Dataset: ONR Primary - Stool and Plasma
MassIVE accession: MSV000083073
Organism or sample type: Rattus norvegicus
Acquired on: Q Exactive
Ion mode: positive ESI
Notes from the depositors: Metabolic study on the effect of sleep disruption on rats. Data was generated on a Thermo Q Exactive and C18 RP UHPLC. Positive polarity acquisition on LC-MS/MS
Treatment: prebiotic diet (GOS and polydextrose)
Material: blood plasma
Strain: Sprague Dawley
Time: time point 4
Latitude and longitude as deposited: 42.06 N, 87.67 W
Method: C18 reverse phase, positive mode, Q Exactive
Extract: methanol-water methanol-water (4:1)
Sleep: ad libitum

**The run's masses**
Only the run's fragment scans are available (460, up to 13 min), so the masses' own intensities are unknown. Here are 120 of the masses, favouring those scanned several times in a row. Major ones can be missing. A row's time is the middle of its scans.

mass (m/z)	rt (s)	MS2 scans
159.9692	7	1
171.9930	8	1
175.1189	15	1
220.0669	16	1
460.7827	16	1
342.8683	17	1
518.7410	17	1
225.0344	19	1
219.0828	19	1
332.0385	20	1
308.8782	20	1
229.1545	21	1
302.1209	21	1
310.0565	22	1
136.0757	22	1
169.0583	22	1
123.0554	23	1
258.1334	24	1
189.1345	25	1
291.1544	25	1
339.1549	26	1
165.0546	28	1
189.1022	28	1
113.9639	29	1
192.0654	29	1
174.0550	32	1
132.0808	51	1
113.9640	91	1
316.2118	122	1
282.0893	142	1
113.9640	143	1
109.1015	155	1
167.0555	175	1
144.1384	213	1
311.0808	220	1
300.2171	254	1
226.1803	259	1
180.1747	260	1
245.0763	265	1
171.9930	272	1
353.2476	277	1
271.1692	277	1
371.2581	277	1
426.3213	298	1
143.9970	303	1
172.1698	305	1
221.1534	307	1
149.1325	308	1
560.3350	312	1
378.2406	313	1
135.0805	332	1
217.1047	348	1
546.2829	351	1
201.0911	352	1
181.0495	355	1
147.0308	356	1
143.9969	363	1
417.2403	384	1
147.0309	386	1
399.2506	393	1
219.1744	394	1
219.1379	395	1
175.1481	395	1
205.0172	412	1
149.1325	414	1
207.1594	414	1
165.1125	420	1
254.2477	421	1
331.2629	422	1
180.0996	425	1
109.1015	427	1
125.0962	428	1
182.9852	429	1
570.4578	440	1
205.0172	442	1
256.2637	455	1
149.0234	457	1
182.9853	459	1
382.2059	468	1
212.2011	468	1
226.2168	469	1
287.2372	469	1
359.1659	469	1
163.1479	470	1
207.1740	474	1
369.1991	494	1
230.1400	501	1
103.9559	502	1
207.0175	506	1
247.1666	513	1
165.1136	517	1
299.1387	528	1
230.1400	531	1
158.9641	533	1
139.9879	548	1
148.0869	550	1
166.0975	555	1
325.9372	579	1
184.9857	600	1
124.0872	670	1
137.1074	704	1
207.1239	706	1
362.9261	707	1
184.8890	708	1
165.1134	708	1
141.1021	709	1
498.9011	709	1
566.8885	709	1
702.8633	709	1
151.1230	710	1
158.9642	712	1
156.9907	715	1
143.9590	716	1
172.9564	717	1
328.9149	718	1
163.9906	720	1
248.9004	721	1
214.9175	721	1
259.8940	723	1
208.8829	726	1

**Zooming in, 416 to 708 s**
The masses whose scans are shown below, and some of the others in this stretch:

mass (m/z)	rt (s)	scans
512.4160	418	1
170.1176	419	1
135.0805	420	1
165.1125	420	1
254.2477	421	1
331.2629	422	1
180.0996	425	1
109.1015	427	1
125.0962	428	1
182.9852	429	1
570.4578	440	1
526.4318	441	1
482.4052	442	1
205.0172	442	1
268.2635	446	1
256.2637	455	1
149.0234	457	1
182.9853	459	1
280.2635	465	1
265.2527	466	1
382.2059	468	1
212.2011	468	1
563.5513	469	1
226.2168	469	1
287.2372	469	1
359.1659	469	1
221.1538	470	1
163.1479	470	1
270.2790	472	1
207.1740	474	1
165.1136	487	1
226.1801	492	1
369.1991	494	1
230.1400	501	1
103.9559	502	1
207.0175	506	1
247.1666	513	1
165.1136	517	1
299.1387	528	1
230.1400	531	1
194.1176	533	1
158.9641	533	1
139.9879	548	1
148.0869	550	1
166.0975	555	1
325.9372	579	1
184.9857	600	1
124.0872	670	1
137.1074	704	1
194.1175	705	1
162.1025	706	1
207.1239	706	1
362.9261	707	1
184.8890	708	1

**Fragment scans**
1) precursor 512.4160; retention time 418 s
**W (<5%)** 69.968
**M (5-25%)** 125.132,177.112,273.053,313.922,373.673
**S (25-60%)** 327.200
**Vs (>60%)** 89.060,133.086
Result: Ion C26H58NO8+, likely [M+NH4]+ of C26H54O8; structure open. (p = 0.96). Likely class: Organooxygen compounds.
Peaks:
- 177.112 C8H17O4+
- 133.086 C6H13O3+
- 125.132 C9H17+
- 89.060 C4H9O2+

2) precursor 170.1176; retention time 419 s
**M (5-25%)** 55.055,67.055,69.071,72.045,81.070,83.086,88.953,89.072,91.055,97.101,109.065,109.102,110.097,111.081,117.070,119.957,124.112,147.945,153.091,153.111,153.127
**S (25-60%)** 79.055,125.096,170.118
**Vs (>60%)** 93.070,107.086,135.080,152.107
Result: Composition C9H16NO2+; not identified further. (p = 1.00).
Peaks:
- 170.118 C9H16NO2+ precursor
- 153.091 C9H13O2+ (loss of NH3)
- 152.107 C9H14NO+ (loss of H2O)
- 135.080 C9H11O+ (loss of H2O + NH3)
- 125.096 C8H13O+ (loss of CH3NO)
- 124.112 C8H14N+ (loss of CH2O2)
- 117.070 C9H9+ (loss of 2 H2O + NH3)
- 111.081 C7H11O+ (loss of C2H5NO)
- 110.097 C7H12N+ (loss of C2H4O2)
- 109.102 C8H13+ (loss of CH3NO2)
- 109.065 C7H9O+ (loss of C2H7NO)
- 107.086 C8H11+ (loss of CH5NO2)
- 97.101 C7H13+ (loss of C2H3NO2)
- 93.070 C7H9+ (loss of C2H7NO2)
- 91.055 C7H7+
- 83.086 C6H11+ (loss of C3H5NO2)
- 81.070 C6H9+ (loss of C3H7NO2)
- 79.055 C6H7+ (loss of C3H9NO2)
- 72.045 C3H6NO+ (loss of C6H10O)
- 69.071 C5H9+ (loss of C4H7NO2)
- 67.055 C5H7+ (loss of C4H9NO2)
- 55.055 C4H7+ (loss of C5H9NO2)

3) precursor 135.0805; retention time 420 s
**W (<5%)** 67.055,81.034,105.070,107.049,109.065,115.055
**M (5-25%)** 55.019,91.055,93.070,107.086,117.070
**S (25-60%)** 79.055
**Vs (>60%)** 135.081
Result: Composition C9H11O+; not identified further. (p = 0.99).
Peaks:
- 135.081 C9H11O+ precursor
- 117.070 C9H9+ (loss of H2O)
- 109.065 C7H9O+ (loss of C2H2)
- 107.086 C8H11+ (loss of CO)
- 107.049 C7H7O+ (loss of C2H4)
- 105.070 C8H9+ (loss of CH2O)
- 93.070 C7H9+ (loss of C2H2O)
- 91.055 C7H7+ (loss of C2H4O)
- 81.034 C5H5O+ (loss of C4H6)
- 79.055 C6H7+ (loss of C3H4O)
- 67.055 C5H7+ (loss of C4H4O)
- 55.019 C3H3O+ (loss of C6H8)

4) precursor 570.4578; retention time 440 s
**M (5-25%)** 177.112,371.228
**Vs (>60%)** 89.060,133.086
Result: Ion C29H64NO9+, likely [M+NH4]+ of C29H60O9; structure open. (p = 0.96). Likely class: Organooxygen compounds.
Ranked candidates for C29H60O9 [M+NH4]+:
- CCCCCCCCCCCC(C)OCCOCCOCCOCCOCCOCCOCCOCCO, p=0.26
- CCCCCCCCCCCCCOCCOCCOCCOCCOCCOCCOCCOCCO, p=0.14
- CCCCCCCCCCC(CC)OCCOCCOCCOCCOCCOCCOCCOCCO (in silico), p=0.04
- CCCCCCC(CCCCCC)OCCOCCOCCOCCOCCOCCOCCOCCO (in silico), p=0.03
- other, p=0.53
Peaks:
- 371.228 C16H35O9+ (loss of C13H29N)
- 177.112 C8H17O4+
- 133.086 C6H13O3+
- 89.060 C4H9O2+

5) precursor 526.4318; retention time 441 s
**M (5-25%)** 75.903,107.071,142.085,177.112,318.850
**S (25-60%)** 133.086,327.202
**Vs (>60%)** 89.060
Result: Ion C27H60NO8+, likely [M+NH4]+ of C27H56O8; structure open. (p = 0.98). Likely class: Organooxygen compounds.
Ranked candidates for C27H56O8 [M+NH4]+:
- CCCCCCCCCCCCCOCCOCCOCCOCCOCCOCCOCCO, p=0.19
- CCCCCCCCCCCC(C)OCCOCCOCCOCCOCCOCCOCCO (in silico), p=0.10
- other, p=0.71
Peaks:
- 327.202 C14H31O8+ (loss of C13H29N)
- 107.071 C4H11O3+

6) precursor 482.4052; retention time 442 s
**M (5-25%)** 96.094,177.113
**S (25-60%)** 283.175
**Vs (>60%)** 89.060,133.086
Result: Ion C25H56NO7+, likely [M+NH4]+ of C25H52O7; structure open. (p = 0.93). Likely class: Organooxygen compounds.
Ranked candidates for C25H52O7 [M+NH4]+:
- CCCCCCCCCCCCCOCCOCCOCCOCCOCCOCCO, p=0.28
- CCCCCCCCCCCC(C)OCCOCCOCCOCCOCCOCCO (in silico), p=0.06
- other, p=0.66
Peaks:
- 283.175 C12H27O7+ (loss of C13H29N)

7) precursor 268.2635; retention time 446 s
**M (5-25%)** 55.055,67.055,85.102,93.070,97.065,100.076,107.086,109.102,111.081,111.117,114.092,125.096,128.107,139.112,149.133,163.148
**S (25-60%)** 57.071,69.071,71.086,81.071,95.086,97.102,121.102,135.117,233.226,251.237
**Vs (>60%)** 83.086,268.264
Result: Composition C17H34NO+; not identified further. (p = 1.00). Likely class: Fatty Acyls.
Peaks:
- 268.264 C17H34NO+ precursor
- 233.226 C17H29+ (loss of H2O + NH3)
- 139.112 C9H15O+ (loss of C8H19N)
- 135.117 C10H15+
- 128.107 C7H14NO+ (loss of C10H20)
- 125.096 C8H13O+ (loss of C9H21N)
- 121.102 C9H13+
- 114.092 C6H12NO+ (loss of C11H22)
- 111.117 C8H15+ (loss of C9H19NO)
- 111.081 C7H11O+ (loss of C10H23N)
- 109.102 C8H13+ (loss of C9H21NO)
- 107.086 C8H11+
- 100.076 C5H10NO+ (loss of C12H24)
- 97.102 C7H13+ (loss of C10H21NO)
- 97.065 C6H9O+ (loss of C11H25N)
- 95.086 C7H11+ (loss of C10H23NO)
- 93.070 C7H9+
- 85.102 C6H13+ (loss of C11H21NO)
- 83.086 C6H11+ (loss of C11H23NO)
- 81.071 C6H9+ (loss of C11H25NO)
- 71.086 C5H11+ (loss of C12H23NO)
- 69.071 C5H9+ (loss of C12H25NO)
- 67.055 C5H7+
- 57.071 C4H9+
- 55.055 C4H7+

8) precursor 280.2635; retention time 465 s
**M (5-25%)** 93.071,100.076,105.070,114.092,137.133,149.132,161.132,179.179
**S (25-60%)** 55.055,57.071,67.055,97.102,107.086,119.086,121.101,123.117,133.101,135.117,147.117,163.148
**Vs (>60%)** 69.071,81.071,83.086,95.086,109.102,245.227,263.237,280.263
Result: Composition C18H34NO+; not identified further. (p = 1.00). Likely class: Fatty Acyls. May be an in-source fragment.
Peaks:
- 280.263 C18H34NO+ precursor
- 245.227 C18H29+ (loss of H2O + NH3)
- 179.179 C13H23+ (loss of C5H11NO)
- 163.148 C12H19+ (loss of C6H15NO)
- 149.132 C11H17+ (loss of C7H17NO)
- 147.117 C11H15+
- 137.133 C10H17+ (loss of C8H17NO)
- 135.117 C10H15+ (loss of C8H19NO)
- 133.101 C10H13+
- 123.117 C9H15+ (loss of C9H19NO)
- 121.101 C9H13+ (loss of C9H21NO)
- 119.086 C9H11+
- 114.092 C6H12NO+ (loss of C12H22)
- 109.102 C8H13+ (loss of C10H21NO)
- 107.086 C8H11+ (loss of C10H23NO)
- 105.070 C8H9+
- 100.076 C5H10NO+ (loss of C13H24)
- 97.102 C7H13+ (loss of C11H21NO)
- 95.086 C7H11+ (loss of C11H23NO)
- 93.071 C7H9+ (loss of C11H25NO)
- 83.086 C6H11+ (loss of C12H23NO)
- 81.071 C6H9+ (loss of C12H25NO)
- 69.071 C5H9+
- 67.055 C5H7+
- 57.071 C4H9+
- 55.055 C4H7+

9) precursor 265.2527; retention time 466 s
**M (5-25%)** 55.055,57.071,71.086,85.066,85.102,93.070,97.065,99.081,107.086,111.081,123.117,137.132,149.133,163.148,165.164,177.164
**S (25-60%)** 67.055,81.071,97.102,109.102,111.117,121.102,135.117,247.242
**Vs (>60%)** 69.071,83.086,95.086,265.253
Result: Ion C18H33O+, likely [M+H-H2O]+ of C18H34O2; structure open. (p = 0.93). Likely class: Fatty Acyls.
Peaks:
- 265.253 C18H33O+ precursor
- 247.242 C18H31+ (loss of H2O)
- 177.164 C13H21+ (loss of C5H12O)
- 165.164 C12H21+ (loss of C6H12O)
- 163.148 C12H19+ (loss of C6H14O)
- 149.133 C11H17+ (loss of C7H16O)
- 137.132 C10H17+ (loss of C8H16O)
- 135.117 C10H15+ (loss of C8H18O)
- 123.117 C9H15+ (loss of C9H18O)
- 121.102 C9H13+ (loss of C9H20O)
- 111.117 C8H15+ (loss of C10H18O)
- 111.081 C7H11O+ (loss of C11H22)
- 109.102 C8H13+ (loss of C10H20O)
- 107.086 C8H11+ (loss of C10H22O)
- 99.081 C6H11O+ (loss of C12H22)
- 97.102 C7H13+ (loss of C11H20O)
- 97.065 C6H9O+ (loss of C12H24)
- 95.086 C7H11+ (loss of C11H22O)
- 93.070 C7H9+ (loss of C11H24O)
- 85.102 C6H13+ (loss of C12H20O)
- 85.066 C5H9O+ (loss of C13H24)
- 83.086 C6H11+ (loss of C12H22O)
- 81.071 C6H9+ (loss of C12H24O)
- 71.086 C5H11+ (loss of C13H22O)
- 69.071 C5H9+ (loss of C13H24O)
- 67.055 C5H7+ (loss of C13H26O)
- 57.071 C4H9+
- 55.055 C4H7+

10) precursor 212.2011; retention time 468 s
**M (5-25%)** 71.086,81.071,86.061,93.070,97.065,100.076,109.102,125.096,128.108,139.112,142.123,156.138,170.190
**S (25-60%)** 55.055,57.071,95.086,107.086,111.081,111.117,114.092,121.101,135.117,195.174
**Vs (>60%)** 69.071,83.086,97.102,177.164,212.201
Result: Composition C13H26NO+; not identified further. (p = 1.00).
Peaks:
- 212.201 C13H26NO+ precursor
- 195.174 C13H23O+ (loss of NH3)
- 177.164 C13H21+ (loss of H2O + NH3)
- 170.190 C11H24N+ (loss of C2H2O)
- 156.138 C9H18NO+ (loss of C4H8)
- 142.123 C8H16NO+ (loss of C5H10)
- 139.112 C9H15O+ (loss of C4H11N)
- 135.117 C10H15+
- 128.108 C7H14NO+ (loss of C6H12)
- 125.096 C8H13O+ (loss of C5H13N)
- 114.092 C6H12NO+ (loss of C7H14)
- 111.117 C8H15+ (loss of C5H11NO)
- 111.081 C7H11O+ (loss of C6H15N)
- 109.102 C8H13+ (loss of C5H13NO)
- 107.086 C8H11+
- 100.076 C5H10NO+ (loss of C8H16)
- 97.102 C7H13+ (loss of C6H13NO)
- 97.065 C6H9O+ (loss of C7H17N)
- 95.086 C7H11+ (loss of C6H15NO)
- 93.070 C7H9+
- 86.061 C4H8NO+ (loss of C9H18)
- 83.086 C6H11+ (loss of C7H15NO)
- 81.071 C6H9+ (loss of C7H17NO)
- 71.086 C5H11+ (loss of C8H15NO)
- 69.071 C5H9+ (loss of C8H17NO)
- 57.071 C4H9+ (loss of C9H17NO)
- 55.055 C4H7+ (loss of C9H19NO)

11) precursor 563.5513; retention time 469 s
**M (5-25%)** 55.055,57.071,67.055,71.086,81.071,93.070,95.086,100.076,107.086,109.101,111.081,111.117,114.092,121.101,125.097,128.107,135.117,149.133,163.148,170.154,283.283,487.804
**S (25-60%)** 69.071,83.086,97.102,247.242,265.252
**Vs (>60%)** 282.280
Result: Composition C36H71N2O2+; not identified further. (p = 1.00). Likely class: Fatty Acyls.
Peaks:
- 282.280 C18H36NO+
- 247.242 C18H31+
- 170.154 C10H20NO+
- 163.148 C12H19+
- 149.133 C11H17+
- 135.117 C10H15+
- 128.107 C7H14NO+
- 125.097 C8H13O+
- 121.101 C9H13+
- 114.092 C6H12NO+
- 111.117 C8H15+
- 111.081 C7H11O+
- 109.101 C8H13+
- 107.086 C8H11+
- 100.076 C5H10NO+
- 97.102 C7H13+
- 95.086 C7H11+
- 93.070 C7H9+
- 83.086 C6H11+
- 81.071 C6H9+
- 71.086 C5H11+
- 69.071 C5H9+
- 67.055 C5H7+
- 57.071 C4H9+
- 55.055 C4H7+

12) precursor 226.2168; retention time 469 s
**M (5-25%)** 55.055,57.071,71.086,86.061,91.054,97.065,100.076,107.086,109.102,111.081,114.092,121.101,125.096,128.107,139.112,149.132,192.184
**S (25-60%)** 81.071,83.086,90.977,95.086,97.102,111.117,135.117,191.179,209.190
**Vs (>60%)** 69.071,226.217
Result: Composition C14H28NO+; not identified further. (p = 1.00). Likely class: Fatty Acyls.
Peaks:
- 226.217 C14H28NO+ precursor
- 209.190 C14H25O+ (loss of NH3)
- 191.179 C14H23+ (loss of H2O + NH3)
- 149.132 C11H17+
- 139.112 C9H15O+ (loss of C5H13N)
- 128.107 C7H14NO+ (loss of C7H14)
- 125.096 C8H13O+ (loss of C6H15N)
- 121.101 C9H13+
- 114.092 C6H12NO+ (loss of C8H16)
- 111.117 C8H15+ (loss of C6H13NO)
- 111.081 C7H11O+ (loss of C7H17N)
- 109.102 C8H13+ (loss of C6H15NO)
- 107.086 C8H11+
- 100.076 C5H10NO+ (loss of C9H18)
- 97.102 C7H13+ (loss of C7H15NO)
- 97.065 C6H9O+ (loss of C8H19N)
- 95.086 C7H11+ (loss of C7H17NO)
- 91.054 C7H7+
- 86.061 C4H8NO+ (loss of C10H20)
- 83.086 C6H11+ (loss of C8H17NO)
- 81.071 C6H9+ (loss of C8H19NO)
- 71.086 C5H11+ (loss of C9H17NO)
- 69.071 C5H9+ (loss of C9H19NO)
- 57.071 C4H9+ (loss of C10H19NO)
- 55.055 C4H7+ (loss of C10H21NO)

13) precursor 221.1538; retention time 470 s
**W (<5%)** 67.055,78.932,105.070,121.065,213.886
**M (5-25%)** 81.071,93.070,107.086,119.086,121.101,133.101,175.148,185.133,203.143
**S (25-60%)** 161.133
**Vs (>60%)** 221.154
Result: Composition C14H21O2+; not identified further. (p = 1.00).
Peaks:
- 221.154 C14H21O2+ precursor
- 203.143 C14H19O+ (loss of H2O)
- 185.133 C14H17+ (loss of 2 H2O)
- 175.148 C13H19+ (loss of CH2O2)
- 161.133 C12H17+ (loss of C2H4O2)
- 133.101 C10H13+ (loss of C4H8O2)
- 121.101 C9H13+ (loss of C5H8O2)
- 121.065 C8H9O+ (loss of C6H12O)
- 119.086 C9H11+ (loss of C5H10O2)
- 107.086 C8H11+ (loss of C6H10O2)
- 105.070 C8H9+ (loss of C6H12O2)
- 93.070 C7H9+ (loss of C7H12O2)
- 81.071 C6H9+ (loss of C8H12O2)
- 67.055 C5H7+ (loss of C9H14O2)

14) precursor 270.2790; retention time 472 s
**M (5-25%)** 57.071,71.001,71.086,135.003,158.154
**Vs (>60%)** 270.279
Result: Ion C17H36NO+, likely [M+H]+ of C17H35NO; structure open. (p = 0.96).
Ranked candidates for C17H35NO [M+H]+:
- N,N-bis(2-ethylhexyl)formamide, CCCCC(CC)CN(C=O)CC(CC)CCCC, p=0.24
- N-octylnonanamide, CCCCCCCCNC(=O)CCCCCCCC, p=0.06
- N,N-dioctylformamide, CCCCCCCCN(C=O)CCCCCCCC, p=0.04
- other, p=0.66
Peaks:
- 270.279 C17H36NO+ precursor
- 158.154 C9H20NO+ (loss of C8H16)
- 71.086 C5H11+ (loss of C12H25NO)
- 57.071 C4H9+

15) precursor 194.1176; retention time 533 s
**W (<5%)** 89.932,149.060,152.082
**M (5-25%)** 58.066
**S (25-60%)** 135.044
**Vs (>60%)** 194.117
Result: Ion C11H16NO2+, likely [M+H]+ of C11H15NO2; structure open. (p = 0.92).
Ranked candidates for C11H15NO2 [M+H]+:
- 1,3-Benzodioxolylbutanamine, CCC(N)Cc1ccc2c(c1)OCO2, p=0.17
- 3-[[ethyl(methyl)amino]methyl]benzoic acid, CCN(C)Cc1cccc(C(=O)O)c1, p=0.04
- CNC(C)Cc1cccc(C(=O)O)c1 (in silico), p=0.03
- other, p=0.76
Peaks:
- 194.117 C11H16NO2+ precursor
- 149.060 C9H9O2+ (loss of C2H7N)
- 135.044 C8H7O2+ (loss of C3H9N)
- 58.066 C3H8N+ (loss of C8H8O2)

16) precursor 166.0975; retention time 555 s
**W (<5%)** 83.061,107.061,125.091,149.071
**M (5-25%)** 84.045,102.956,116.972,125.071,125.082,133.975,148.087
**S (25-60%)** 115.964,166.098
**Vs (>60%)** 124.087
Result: Ion C8H12N3O+, likely [M+H]+ of C8H11N3O; structure open. (p = 0.94).
Peaks:
- 166.098 C8H12N3O+ precursor
- 149.071 C8H9N2O+ (loss of NH3)
- 148.087 C8H10N3+ (loss of H2O)
- 125.071 C6H9N2O+ (loss of C2H3N)
- 124.087 C6H10N3+ (loss of C2H2O)
- 107.061 C6H7N2+ (loss of C2H5NO)
- 84.045 C4H6NO+ (loss of C4H6N2)
- 83.061 C4H7N2+ (loss of C4H5NO)

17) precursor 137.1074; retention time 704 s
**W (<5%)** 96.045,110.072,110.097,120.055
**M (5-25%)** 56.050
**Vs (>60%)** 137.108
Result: Ion C8H13N2+, likely [M+H]+ of C8H12N2; structure open. (p = 0.91).
Ranked candidates for C8H12N2 [M+H]+:
- N#CCN1C=CCCCC1 (in silico), p=0.06
- 5-ethenyl-4-[(Z)-prop-1-enyl]-4,5-dihydro-1H-imidazole, C=CC1NC=NC1C=CC, p=0.04
- N#CCN1CCC=CCC1 (in silico), p=0.03
- other, p=0.87
Peaks:
- 137.108 C8H13N2+ precursor
- 110.097 C7H12N+ (loss of HCN)
- 56.050 C3H6N+ (loss of C5H7N)

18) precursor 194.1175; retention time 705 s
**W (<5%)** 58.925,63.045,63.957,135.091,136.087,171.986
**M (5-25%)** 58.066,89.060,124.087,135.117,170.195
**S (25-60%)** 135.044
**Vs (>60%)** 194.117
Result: Composition C11H16NO2+; not identified further. (p = 0.99).
Ranked candidates:
- (3-carboxyphenyl)methyl-trimethylazanium, C[N+](C)(C)Cc1cccc(C(=O)O)c1 as [M]+, p=0.22
- (4-carboxyphenyl)methyl-trimethylazanium, C[N+](C)(C)Cc1ccc(C(=O)O)cc1 as [M]+, p=0.17
- 1,3-Benzodioxolylbutanamine, CCC(N)Cc1ccc2c(c1)OCO2 as [M+H]+, p=0.11
- C[N+](C)(C)CC(=O)c1ccc(O)cc1 as [M]+ (in silico), p=0.03
- other, p=0.47
Peaks:
- 194.117 C11H16NO2+ precursor
- 135.117 C10H15+ (loss of CHNO2)
- 135.044 C8H7O2+ (loss of C3H9N)
- 58.066 C3H8N+ (loss of C8H8O2)

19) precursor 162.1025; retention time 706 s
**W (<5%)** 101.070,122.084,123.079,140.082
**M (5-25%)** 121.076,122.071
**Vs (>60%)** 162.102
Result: Composition C9H12N3+; not identified further. (p = 0.99).
Peaks:
- 162.102 C9H12N3+ precursor
- 123.079 C6H9N3+•
- 122.084 C7H10N2+•
- 122.071 C6H8N3+ (loss of C3H4)
- 121.076 C7H9N2+ (loss of C2H3N)

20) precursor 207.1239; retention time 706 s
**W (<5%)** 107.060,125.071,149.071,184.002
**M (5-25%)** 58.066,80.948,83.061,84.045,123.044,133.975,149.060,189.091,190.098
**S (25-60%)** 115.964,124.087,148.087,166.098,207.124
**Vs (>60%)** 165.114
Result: Composition C10H15N4O+; not identified further. (p = 0.95).
Peaks:
- 207.124 C10H15N4O+ precursor
- 190.098 C10H12N3O+ (loss of NH3)
- 166.098 C8H12N3O+ (loss of C2H3N)
- 165.114 C8H13N4+ (loss of C2H2O)
- 149.071 C8H9N2O+ (loss of C2H6N2)
- 148.087 C8H10N3+ (loss of C2H5NO)
- 125.071 C6H9N2O+ (loss of C4H6N2)
- 124.087 C6H10N3+ (loss of C4H5NO)
- 107.060 C6H7N2+ (loss of C4H8N2O)
- 84.045 C4H6NO+ (loss of C6H9N3)
- 83.061 C4H7N2+ (loss of C6H8N2O)
- 58.066 C3H8N+ (loss of C7H7N3O)

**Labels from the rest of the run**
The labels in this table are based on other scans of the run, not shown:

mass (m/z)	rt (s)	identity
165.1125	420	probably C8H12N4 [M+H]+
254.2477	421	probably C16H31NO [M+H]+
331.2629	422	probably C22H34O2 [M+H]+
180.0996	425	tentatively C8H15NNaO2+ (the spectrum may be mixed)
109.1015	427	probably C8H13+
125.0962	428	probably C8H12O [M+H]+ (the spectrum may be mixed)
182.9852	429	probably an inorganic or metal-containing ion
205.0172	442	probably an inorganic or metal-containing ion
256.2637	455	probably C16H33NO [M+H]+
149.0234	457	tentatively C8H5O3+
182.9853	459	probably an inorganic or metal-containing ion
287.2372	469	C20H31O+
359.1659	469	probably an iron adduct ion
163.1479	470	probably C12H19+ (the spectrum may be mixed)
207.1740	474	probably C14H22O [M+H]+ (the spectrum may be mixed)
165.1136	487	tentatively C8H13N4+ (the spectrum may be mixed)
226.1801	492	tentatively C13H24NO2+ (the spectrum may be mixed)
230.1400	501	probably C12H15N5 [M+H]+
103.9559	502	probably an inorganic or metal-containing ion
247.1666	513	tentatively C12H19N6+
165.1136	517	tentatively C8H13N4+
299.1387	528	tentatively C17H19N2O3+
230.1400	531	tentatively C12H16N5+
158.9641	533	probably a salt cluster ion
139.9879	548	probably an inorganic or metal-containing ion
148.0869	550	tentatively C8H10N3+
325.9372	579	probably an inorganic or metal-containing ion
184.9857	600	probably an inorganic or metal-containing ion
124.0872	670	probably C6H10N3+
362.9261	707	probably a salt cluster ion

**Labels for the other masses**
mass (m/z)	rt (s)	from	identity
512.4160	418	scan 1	probably C26H54O8 [M+NH4]+
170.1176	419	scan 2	C9H16NO2+
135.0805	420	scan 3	C9H11O+
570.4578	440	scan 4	probably C29H60O9 [M+NH4]+
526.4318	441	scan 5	probably C27H56O8 [M+NH4]+
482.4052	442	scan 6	probably C25H52O7 [M+NH4]+
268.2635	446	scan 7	C17H34NO+
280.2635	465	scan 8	C18H34NO+
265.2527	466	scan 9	probably C18H34O2 [M+H-H2O]+
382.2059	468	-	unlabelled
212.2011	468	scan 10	C13H26NO+
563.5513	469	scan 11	C36H71N2O2+
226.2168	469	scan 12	C14H28NO+
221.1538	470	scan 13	C14H21O2+
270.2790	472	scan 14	probably C17H35NO [M+H]+
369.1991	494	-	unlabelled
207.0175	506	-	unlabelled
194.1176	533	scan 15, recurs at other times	probably C11H15NO2 [M+H]+ (perhaps background, or a peak's tail)
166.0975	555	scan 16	probably C8H11N3O [M+H]+
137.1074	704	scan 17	probably C8H12N2 [M+H]+
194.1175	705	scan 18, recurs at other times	C11H16NO2+ (perhaps background, or a peak's tail)
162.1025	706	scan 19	C9H12N3+
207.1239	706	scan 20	C10H15N4O+
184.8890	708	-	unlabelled